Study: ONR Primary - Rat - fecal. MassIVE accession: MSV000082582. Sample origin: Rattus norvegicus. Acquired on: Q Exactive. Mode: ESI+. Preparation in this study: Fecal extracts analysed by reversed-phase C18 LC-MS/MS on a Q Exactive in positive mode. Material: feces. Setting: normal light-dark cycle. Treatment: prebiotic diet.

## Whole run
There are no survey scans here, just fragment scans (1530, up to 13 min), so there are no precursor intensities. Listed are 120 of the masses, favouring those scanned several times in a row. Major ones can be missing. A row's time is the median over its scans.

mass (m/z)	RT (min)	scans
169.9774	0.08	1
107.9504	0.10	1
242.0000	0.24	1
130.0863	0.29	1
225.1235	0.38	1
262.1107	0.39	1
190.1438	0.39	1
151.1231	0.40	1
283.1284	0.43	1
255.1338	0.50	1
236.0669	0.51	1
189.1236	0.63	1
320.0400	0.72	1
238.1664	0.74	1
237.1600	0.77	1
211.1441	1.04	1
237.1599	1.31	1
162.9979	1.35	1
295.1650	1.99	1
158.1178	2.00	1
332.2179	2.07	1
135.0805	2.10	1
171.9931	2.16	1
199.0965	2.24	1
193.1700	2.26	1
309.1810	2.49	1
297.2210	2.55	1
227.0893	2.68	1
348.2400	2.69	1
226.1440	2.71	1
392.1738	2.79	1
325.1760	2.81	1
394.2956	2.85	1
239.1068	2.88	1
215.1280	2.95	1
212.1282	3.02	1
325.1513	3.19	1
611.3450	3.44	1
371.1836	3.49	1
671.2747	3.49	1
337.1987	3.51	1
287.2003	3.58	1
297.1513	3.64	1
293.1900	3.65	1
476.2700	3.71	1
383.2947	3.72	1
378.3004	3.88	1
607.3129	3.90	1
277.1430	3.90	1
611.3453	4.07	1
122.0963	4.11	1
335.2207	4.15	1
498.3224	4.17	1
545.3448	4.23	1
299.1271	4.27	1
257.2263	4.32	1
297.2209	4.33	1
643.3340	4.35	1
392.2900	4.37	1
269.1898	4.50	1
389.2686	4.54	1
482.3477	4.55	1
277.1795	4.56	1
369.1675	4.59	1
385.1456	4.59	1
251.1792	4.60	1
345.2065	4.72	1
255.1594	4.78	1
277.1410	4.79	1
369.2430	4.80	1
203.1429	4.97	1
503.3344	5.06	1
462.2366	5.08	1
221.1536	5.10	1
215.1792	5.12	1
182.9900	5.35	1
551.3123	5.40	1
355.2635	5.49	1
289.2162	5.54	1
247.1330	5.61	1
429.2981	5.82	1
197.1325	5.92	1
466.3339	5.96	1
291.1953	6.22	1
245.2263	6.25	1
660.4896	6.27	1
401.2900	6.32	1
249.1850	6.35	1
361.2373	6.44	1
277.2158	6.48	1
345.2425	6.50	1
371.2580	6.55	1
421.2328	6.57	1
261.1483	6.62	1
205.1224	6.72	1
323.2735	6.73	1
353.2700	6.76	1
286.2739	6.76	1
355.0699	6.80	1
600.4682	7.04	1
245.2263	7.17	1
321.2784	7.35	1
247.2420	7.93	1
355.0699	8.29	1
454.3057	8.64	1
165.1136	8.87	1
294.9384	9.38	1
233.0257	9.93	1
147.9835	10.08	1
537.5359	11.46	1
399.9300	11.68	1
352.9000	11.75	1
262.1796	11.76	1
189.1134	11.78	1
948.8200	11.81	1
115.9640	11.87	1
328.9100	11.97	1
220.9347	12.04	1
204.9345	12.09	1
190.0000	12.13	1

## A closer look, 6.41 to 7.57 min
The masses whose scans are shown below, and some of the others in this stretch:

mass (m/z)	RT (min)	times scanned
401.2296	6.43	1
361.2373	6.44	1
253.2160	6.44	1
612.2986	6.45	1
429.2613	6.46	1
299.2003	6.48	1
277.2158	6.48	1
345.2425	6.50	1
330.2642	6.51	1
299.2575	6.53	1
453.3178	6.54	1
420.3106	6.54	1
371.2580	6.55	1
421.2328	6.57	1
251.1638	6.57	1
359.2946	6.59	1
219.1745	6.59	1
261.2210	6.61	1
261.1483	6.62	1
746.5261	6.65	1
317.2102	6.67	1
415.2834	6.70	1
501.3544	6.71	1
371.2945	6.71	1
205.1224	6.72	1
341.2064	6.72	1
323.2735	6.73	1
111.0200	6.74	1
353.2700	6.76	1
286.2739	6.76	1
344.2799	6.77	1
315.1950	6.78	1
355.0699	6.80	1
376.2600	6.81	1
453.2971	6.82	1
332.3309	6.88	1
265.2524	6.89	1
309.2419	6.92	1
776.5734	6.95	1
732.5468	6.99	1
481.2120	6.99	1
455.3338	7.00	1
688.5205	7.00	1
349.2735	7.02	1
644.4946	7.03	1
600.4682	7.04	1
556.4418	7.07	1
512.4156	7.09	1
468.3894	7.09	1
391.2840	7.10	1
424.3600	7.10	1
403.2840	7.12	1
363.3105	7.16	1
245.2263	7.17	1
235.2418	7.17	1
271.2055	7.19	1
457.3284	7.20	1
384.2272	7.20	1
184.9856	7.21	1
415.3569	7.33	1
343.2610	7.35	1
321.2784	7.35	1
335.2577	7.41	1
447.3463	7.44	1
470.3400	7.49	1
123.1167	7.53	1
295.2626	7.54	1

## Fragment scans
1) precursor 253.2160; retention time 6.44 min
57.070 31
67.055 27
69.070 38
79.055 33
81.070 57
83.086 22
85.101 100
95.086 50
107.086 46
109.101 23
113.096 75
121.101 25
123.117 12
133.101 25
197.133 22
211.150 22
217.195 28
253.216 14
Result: [M+H-H2O]+ of C16H30O3; best candidate, uncertain: 10-keto palmitic acid, CCCCCCC(=O)CCCCCCCCC(=O)O.
Peak formulas, by exact mass:
- 57.070 C4H9+
- 67.055 C5H7+
- 69.070 C5H9+
- 79.055 C6H7+
- 81.070 C6H9+
- 83.086 C6H11+
- 85.101 C6H13+
- 95.086 C7H11+
- 107.086 C8H11+
- 109.101 C8H13+
- 113.096 C7H13O+
- 121.101 C9H13+
- 123.117 C9H15+
- 133.101 C10H13+
- 217.195 C16H25+ loss of 2 H2O
- 253.216 precursor
Chance of each structure for C16H30O3 [M+H-H2O]+:
- 10-keto palmitic acid, CCCCCCC(=O)CCCCCCCCC(=O)O, p=56%
- none of these, p=44%

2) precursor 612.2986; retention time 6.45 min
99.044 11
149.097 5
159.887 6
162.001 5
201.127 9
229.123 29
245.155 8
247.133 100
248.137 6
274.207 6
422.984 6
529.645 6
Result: Small ions: 149.097 C10H13O+, 99.044 C5H7O2+.

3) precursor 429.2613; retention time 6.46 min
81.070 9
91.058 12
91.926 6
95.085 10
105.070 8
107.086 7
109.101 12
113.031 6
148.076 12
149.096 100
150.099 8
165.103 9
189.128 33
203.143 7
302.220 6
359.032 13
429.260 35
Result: Formula candidates: C22H33N6O3+, score 0.10. Small ions: 165.103 C9H13N2O+, 149.096 C10H13O+, 109.101 C8H13+, 107.086 C8H11+, 105.070 C8H9+, 95.085 C7H11+, 81.070 C6H9+.

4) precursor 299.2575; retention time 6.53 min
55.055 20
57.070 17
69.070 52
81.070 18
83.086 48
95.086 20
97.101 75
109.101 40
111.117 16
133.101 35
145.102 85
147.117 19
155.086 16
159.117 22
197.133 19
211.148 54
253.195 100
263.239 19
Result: The ion is C18H35O3+.
Peak formulas, by exact mass:
- 55.055 C4H7+
- 57.070 C4H9+
- 69.070 C5H9+
- 81.070 C6H9+
- 83.086 C6H11+
- 95.086 C7H11+
- 97.101 C7H13+
- 109.101 C8H13+
- 111.117 C8H15+
- 133.101 C10H13+
- 145.102 C11H13+
- 147.117 C11H15+
- 159.117 C12H15+

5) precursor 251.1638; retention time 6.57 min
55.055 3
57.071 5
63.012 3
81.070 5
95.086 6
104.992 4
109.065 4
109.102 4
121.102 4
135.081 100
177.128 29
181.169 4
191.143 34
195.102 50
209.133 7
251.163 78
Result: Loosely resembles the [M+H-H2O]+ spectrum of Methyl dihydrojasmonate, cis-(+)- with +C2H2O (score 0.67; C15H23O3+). Formula candidates: C15H23O3+, score 0.89. Under C15H23O3+: peaks explained: 195.102 C11H15O3+, 191.143 C13H19O+, 177.128 C12H17O+, 135.081 C9H11O+, 109.065 C7H9O+, 95.086 C7H11+, 81.070 C6H9+, 57.071 C4H9+. Losses from the precursor: C4H8 to 195.102, C2H4O2 to 191.143.

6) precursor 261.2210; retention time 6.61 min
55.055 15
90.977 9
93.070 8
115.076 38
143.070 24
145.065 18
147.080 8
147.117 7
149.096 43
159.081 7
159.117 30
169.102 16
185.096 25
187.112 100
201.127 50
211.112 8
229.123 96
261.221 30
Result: The ion is C18H29O+. This scan alone may not settle the call. Much of the strong signal is not assigned to this ion.

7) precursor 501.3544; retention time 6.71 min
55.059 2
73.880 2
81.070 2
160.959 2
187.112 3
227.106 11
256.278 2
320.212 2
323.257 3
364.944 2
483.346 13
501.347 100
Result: Formula candidates: C29H50NaO5+, score 0.96. The first would be C29H50O5 as [M+Na]+. Under C29H50NaO5+: peaks explained: 483.346 C29H48NaO4+, 227.106 C15H15O2+, 187.112 C13H15O+, 81.070 C6H9+.

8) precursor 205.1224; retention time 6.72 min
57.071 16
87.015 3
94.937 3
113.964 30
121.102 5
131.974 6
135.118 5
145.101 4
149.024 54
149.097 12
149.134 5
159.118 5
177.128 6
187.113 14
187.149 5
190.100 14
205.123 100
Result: Best ion formula, uncertain: C13H17O2+.

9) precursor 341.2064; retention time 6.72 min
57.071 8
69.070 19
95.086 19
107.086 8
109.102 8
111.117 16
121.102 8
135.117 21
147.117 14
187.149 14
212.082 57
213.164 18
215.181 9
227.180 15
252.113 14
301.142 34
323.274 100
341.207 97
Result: Small ions: 147.117 C11H15+, 135.117 C10H15+, 121.102 C9H13+, 111.117 C8H15+, 109.102 C8H13+, 107.086 C8H11+, 95.086 C7H11+, 69.070 C5H9+, 57.071 C4H9+.

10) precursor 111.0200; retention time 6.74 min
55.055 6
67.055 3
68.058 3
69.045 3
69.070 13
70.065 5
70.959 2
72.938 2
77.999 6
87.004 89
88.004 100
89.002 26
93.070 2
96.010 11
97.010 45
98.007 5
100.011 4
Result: Not annotated.

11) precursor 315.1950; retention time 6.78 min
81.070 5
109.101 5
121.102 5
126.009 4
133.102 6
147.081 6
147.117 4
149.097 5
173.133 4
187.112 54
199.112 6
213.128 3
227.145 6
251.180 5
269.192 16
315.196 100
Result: [M+H]+ of C20H26O3; a weak lead is CC(C)c1ccc2c(c1)C(=O)CC1C(C)(C(=O)O)CCCC21C or something close to it.
Peak formulas, by exact mass:
- 81.070 C6H9+
- 109.101 C8H13+
- 121.102 C9H13+
- 133.102 C10H13+
- 147.081 C10H11O+
- 147.117 C11H15+
- 149.097 C10H13O+
- 173.133 C13H17+
- 187.112 C13H15O+
- 199.112 C14H15O+
- 213.128 C15H17O+
- 251.180 C19H23+ loss of CH2O2 + H2O
- 315.196 precursor
Chance of each structure for C20H26O3 [M+H]+:
- CC(C)c1ccc2c(c1)C(=O)CC1C(C)(C(=O)O)CCCC21C, p=47%
- CC(C)c1ccc2c(c1)C(=O)CC1C(C)(OC=O)CCCC21C, p=8%
- 12-Oxograndiflorenic acid, C=C1CC23CCC4C(C)(C(=O)O)CCCC4(C)C2=CC(=O)C1C3, p=6%
- CC(C)c1ccc2c(c1)CC(=O)C1C(C)(C(=O)O)CCCC21C, p=5%
- CC(C)c1ccc2c(c1)C(=O)CC1(C)C(C(=O)O)CCCC21C, p=4%
- none of these, p=30%

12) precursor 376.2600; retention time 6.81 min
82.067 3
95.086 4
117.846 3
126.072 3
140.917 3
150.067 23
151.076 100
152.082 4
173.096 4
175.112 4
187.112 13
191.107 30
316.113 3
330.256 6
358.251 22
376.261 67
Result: Best ion formula, uncertain: C21H34N3O3+.
Peak formulas, by exact mass:
- 150.067 C9H10O2+•
- 151.076 C9H11O2+
- 187.112 C13H15O+
- 191.107 C12H15O2+
- 330.256 C20H32N3O+ loss of CH2O2
- 376.261 precursor

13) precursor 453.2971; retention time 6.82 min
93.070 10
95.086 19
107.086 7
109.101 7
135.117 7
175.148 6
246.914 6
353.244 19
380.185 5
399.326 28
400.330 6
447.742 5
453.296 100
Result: Small ions: 135.117 C10H15+, 109.101 C8H13+, 107.086 C8H11+, 95.086 C7H11+, 93.070 C7H9+.

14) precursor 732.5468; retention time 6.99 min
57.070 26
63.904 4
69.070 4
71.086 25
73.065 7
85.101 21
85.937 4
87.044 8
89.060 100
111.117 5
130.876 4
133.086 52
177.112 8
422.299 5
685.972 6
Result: [M+NH4]+ of C36H74O13; a weak lead is CCCCCCCCCCCCOCCOCCOCCOCCOCCOCCOCCOCCOCCOCCOCCOCCO or something close to it.
Peak formulas, by exact mass:
- 57.070 C4H9+
- 71.086 C5H11+
- 73.065 C4H9O+
- 85.101 C6H13+
- 87.044 C4H7O2+
- 89.060 C4H9O2+
- 111.117 C8H15+
- 133.086 C6H13O3+
- 177.112 C8H17O4+

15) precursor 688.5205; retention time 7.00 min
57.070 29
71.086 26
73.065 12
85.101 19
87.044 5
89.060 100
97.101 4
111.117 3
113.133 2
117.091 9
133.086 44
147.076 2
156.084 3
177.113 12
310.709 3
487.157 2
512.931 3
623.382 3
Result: [M+NH4]+ of C34H70O12; a weak lead is CCCCCCCCCCCCOCCOCCOCCOCCOCCOCCOCCOCCOCCOCCOCCO or something close to it.
Peak formulas, by exact mass:
- 57.070 C4H9+
- 71.086 C5H11+
- 73.065 C4H9O+
- 85.101 C6H13+
- 87.044 C4H7O2+
- 89.060 C4H9O2+
- 117.091 C6H13O2+
- 133.086 C6H13O3+
- 177.113 C8H17O4+

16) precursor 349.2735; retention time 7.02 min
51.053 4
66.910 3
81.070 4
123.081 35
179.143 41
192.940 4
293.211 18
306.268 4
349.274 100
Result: [M+H]+ of C22H36O3; a weak lead is 12,15-Epoxy-13,14-dimethyleicosa-10,12,14-trienoic acid, CCCCCc1oc(C=CCCCCCCCCC(=O)O)c(C)c1C or something close to it.
Peak formulas, by exact mass:
- 81.070 C6H9+
- 123.081 C8H11O+
- 179.143 C12H19O+
- 293.211 C18H29O3+ loss of C4H8
- 349.274 precursor
Chance of each structure for C22H36O3 [M+H]+:
- 12,15-Epoxy-13,14-dimethyleicosa-10,12,14-trienoic acid, CCCCCc1oc(C=CCCCCCCCCC(=O)O)c(C)c1C, p=32%
- none of these, p=68%

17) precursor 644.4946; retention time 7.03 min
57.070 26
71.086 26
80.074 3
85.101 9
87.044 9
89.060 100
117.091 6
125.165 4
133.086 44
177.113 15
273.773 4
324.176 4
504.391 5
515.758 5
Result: [M+NH4]+ of C32H66O11; a weak lead is CCCCCCCCCCCCOCCOCCOCCOCCOCCOCCOCCOCCOCCOCCO or something close to it.
Peak formulas, by exact mass:
- 57.070 C4H9+
- 71.086 C5H11+
- 85.101 C6H13+
- 87.044 C4H7O2+
- 89.060 C4H9O2+
- 117.091 C6H13O2+
- 133.086 C6H13O3+
- 177.113 C8H17O4+

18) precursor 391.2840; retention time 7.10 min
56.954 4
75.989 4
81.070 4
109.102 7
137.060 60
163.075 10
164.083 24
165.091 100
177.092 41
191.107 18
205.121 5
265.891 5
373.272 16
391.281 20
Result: The ion is C24H39O4+. This scan alone may not settle the call.
Peak formulas, by exact mass:
- 81.070 C6H9+
- 109.102 C8H13+
- 137.060 C8H9O2+
- 163.075 C10H11O2+
- 164.083 C10H12O2+•
- 165.091 C10H13O2+
- 177.092 C11H13O2+
- 191.107 C12H15O2+
- 391.281 precursor

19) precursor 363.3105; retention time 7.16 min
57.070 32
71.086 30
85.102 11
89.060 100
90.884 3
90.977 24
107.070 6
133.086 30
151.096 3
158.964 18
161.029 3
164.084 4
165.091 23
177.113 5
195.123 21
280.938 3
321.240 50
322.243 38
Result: [M+H]+ of C20H42O5; a weak lead is 3,6,9,12-Tetraoxatetracosan-1-ol, CCCCCCCCCCCCOCCOCCOCCOCCO or something close to it.
Peak formulas, by exact mass:
- 57.070 C4H9+
- 71.086 C5H11+
- 85.102 C6H13+
- 107.070 C4H11O3+
- 195.123 C8H19O5+

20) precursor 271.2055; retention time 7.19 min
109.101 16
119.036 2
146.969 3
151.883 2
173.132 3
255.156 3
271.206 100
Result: Best ion formula, uncertain: C19H27O+.
Peak formulas, by exact mass:
- 109.101 C8H13+
- 173.132 C13H17+ loss of C6H10O
- 271.206 precursor
Chance of each structure for C19H26O [M+H]+:
- CC(=O)C1C(C)C(C)=C(C)C1c1c(C)ccc(C)c1C, p=11%
- CC(C=CC1=C(C)CCCC1(C)C)=C1C=C(C=O)CC1, p=4%
- none of these, p=85%

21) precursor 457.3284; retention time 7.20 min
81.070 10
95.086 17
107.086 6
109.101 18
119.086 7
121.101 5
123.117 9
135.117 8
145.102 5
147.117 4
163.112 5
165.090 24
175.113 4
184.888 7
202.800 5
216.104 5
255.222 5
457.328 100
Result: Best ion formula, uncertain: C27H46NaO4+.
Peak formulas, by exact mass:
- 81.070 C6H9+
- 95.086 C7H11+
- 107.086 C8H11+
- 109.101 C8H13+
- 119.086 C9H11+
- 121.101 C9H13+
- 123.117 C9H15+
- 135.117 C10H15+
- 145.102 C11H13+
- 147.117 C11H15+
- 163.112 C11H15O+
- 165.090 C8H14NaO2+
- 457.328 precursor

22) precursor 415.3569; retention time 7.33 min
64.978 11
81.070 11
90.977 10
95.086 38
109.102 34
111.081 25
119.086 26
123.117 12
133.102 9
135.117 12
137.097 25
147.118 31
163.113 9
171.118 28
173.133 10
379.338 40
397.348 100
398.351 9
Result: C28H47O2+; most likely C28H46O2 as [M+H]+. No structure assigned.
Peak formulas, by exact mass:
- 81.070 C6H9+
- 95.086 C7H11+
- 109.102 C8H13+
- 111.081 C7H11O+
- 119.086 C9H11+
- 123.117 C9H15+
- 133.102 C10H13+
- 135.117 C10H15+
- 137.097 C9H13O+
- 147.118 C11H15+
- 171.118 C13H15+
- 173.133 C13H17+
- 397.348 C28H45O+ loss of H2O

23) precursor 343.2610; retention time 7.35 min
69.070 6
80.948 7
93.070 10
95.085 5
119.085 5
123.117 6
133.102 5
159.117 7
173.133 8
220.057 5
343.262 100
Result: C21H36NaO2+; most likely C21H36O2 as [M+Na]+. No structure assigned. Another ion of the same compound would help confirm this.
Peak formulas, by exact mass:
- 69.070 C5H9+
- 93.070 C7H9+
- 95.085 C7H11+
- 119.085 C9H11+
- 123.117 C9H15+
- 133.102 C10H13+
- 159.117 C12H15+
- 173.133 C13H17+
- 343.262 precursor

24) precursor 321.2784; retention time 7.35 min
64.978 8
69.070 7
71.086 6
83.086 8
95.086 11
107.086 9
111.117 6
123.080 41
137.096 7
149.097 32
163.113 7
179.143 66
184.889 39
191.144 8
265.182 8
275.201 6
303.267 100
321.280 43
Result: Comes out with scan 23, and the two masses fit one molecule, C21H36O2, as [M+Na]+ there and [M+H]+ here. That would make the ion C21H37O2+.
Peak formulas, by exact mass:
- 69.070 C5H9+
- 71.086 C5H11+
- 83.086 C6H11+
- 95.086 C7H11+
- 107.086 C8H11+
- 111.117 C8H15+
- 123.080 C8H11O+
- 137.096 C9H13O+
- 149.097 C10H13O+
- 163.113 C11H15O+
- 179.143 C12H19O+
- 191.144 C13H19O+
- 321.280 precursor

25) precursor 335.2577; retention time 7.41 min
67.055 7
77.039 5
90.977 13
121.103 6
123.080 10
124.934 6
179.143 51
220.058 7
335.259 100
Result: Best ion formula, uncertain: C21H35O3+. This scan alone may not settle the call.
Peak formulas, by exact mass:
- 67.055 C5H7+
- 77.039 C6H5+
- 123.080 C8H11O+
- 179.143 C12H19O+
- 335.259 precursor

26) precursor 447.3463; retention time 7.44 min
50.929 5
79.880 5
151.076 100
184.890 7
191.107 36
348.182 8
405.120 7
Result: C28H47O4+; most likely C28H46O4 as [M+H]+. No structure assigned.
Peak formulas, by exact mass:
- 151.076 C9H11O2+
- 191.107 C12H15O2+
Chance of each structure for C28H46O4 [M+H]+:
- 13'-Carboxy-gamma-tocopherol, Cc1c(O)cc2c(c1C)OC(C)(CCCC(C)CCCC(C)CCCC(C)C(=O)O)CC2, p=23%
- COc1cc(C)c2c(c1)CCC(C)(CCCC(C)CCCC(C)CCCC(C)C(=O)O)O2, p=6%
- CC1=C(C)C(=O)C(CCC(C)CCCC(C)CCCC(C)CCCC(C)C(=O)O)=CC1=O, p=6%
- none of these, p=65%

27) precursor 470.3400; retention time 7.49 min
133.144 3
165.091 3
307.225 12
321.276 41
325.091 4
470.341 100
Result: Small ions: 165.091 C10H13O2+, 133.144 C5H17N4+.

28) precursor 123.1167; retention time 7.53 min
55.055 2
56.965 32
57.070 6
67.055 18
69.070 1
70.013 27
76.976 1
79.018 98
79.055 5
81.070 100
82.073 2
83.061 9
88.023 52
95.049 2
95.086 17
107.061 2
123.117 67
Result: Best ion formula, uncertain: C9H15+.

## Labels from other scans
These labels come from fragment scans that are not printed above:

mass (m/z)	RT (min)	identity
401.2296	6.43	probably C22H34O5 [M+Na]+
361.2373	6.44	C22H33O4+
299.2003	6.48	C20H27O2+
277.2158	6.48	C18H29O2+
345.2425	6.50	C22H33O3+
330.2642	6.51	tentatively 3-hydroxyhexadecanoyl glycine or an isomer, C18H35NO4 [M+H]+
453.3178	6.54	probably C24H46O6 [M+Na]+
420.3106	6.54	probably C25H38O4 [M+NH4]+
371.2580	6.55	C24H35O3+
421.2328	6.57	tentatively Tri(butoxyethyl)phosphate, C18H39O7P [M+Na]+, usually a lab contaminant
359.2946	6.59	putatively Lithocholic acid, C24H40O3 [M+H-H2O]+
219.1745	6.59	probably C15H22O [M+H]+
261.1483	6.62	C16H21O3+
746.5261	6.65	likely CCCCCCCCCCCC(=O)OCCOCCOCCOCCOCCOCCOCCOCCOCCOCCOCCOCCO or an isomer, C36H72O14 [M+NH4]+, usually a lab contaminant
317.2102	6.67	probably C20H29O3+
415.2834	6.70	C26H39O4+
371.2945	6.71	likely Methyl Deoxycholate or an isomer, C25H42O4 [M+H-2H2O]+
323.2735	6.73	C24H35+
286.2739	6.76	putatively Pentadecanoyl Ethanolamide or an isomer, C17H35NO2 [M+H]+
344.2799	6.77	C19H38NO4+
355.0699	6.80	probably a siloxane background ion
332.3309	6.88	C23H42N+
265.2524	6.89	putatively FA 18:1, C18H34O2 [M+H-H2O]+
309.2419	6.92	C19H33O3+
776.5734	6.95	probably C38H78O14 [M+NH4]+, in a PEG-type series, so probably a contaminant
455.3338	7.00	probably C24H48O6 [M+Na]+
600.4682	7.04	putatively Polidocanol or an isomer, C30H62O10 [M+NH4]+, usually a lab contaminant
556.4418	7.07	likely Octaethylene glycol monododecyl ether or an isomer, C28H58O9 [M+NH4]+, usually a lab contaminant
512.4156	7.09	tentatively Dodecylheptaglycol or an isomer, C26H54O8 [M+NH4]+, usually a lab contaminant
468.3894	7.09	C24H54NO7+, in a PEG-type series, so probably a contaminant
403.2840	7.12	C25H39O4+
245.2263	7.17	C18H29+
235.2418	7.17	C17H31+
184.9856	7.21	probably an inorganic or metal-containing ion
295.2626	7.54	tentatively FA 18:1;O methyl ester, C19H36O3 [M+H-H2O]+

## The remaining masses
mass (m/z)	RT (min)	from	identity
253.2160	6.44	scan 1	tentatively 10-keto palmitic acid, C16H30O3 [M+H-H2O]+
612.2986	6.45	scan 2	no label
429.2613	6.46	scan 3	no label
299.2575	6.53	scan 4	C18H35O3+
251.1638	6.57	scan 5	no label
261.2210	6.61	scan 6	probably C18H29O+ (the spectrum may be mixed)
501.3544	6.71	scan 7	no label
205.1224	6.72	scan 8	tentatively C13H17O2+
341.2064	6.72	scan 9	no label
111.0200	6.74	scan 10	no label
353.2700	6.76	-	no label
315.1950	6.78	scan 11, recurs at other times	tentatively CC(C)c1ccc2c(c1)C(=O)CC1C(C)(C(=O)O)CCCC21C or an isomer, C20H26O3 [M+H]+ (perhaps background, or a peak's tail)
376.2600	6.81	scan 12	tentatively C21H34N3O3+
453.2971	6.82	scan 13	no label
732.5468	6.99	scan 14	tentatively CCCCCCCCCCCCOCCOCCOCCOCCOCCOCCOCCOCCOCCOCCOCCOCCO or an isomer, C36H74O13 [M+NH4]+, usually a lab contaminant
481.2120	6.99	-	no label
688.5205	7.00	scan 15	tentatively CCCCCCCCCCCCOCCOCCOCCOCCOCCOCCOCCOCCOCCOCCOCCO or an isomer, C34H70O12 [M+NH4]+, usually a lab contaminant
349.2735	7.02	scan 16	tentatively 12,15-Epoxy-13,14-dimethyleicosa-10,12,14-trienoic acid or an isomer, C22H36O3 [M+H]+
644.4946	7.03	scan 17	tentatively CCCCCCCCCCCCOCCOCCOCCOCCOCCOCCOCCOCCOCCOCCO or an isomer, C32H66O11 [M+NH4]+, usually a lab contaminant
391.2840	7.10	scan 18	probably C24H39O4+
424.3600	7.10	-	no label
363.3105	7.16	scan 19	tentatively 3,6,9,12-Tetraoxatetracosan-1-ol or an isomer, C20H42O5 [M+H]+, usually a lab contaminant
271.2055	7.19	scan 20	tentatively C19H27O+
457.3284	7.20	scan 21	tentatively C27H46NaO4+
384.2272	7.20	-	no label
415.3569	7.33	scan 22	probably C28H46O2 [M+H]+
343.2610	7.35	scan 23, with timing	probably [M+Na]+ of the molecule that gives 321.2784 (C21H36O2)
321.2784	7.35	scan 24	probably C21H36O2 [M+H]+
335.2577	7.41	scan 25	tentatively C21H35O3+
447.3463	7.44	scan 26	probably C28H46O4 [M+H]+
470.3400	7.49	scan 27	no label
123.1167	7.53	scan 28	tentatively C9H15+

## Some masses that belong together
- At 7.35 min, 2 masses probably come from one molecule, C21H36O2: 321.2784 [M+H]+ and 343.2610 [M+Na]+.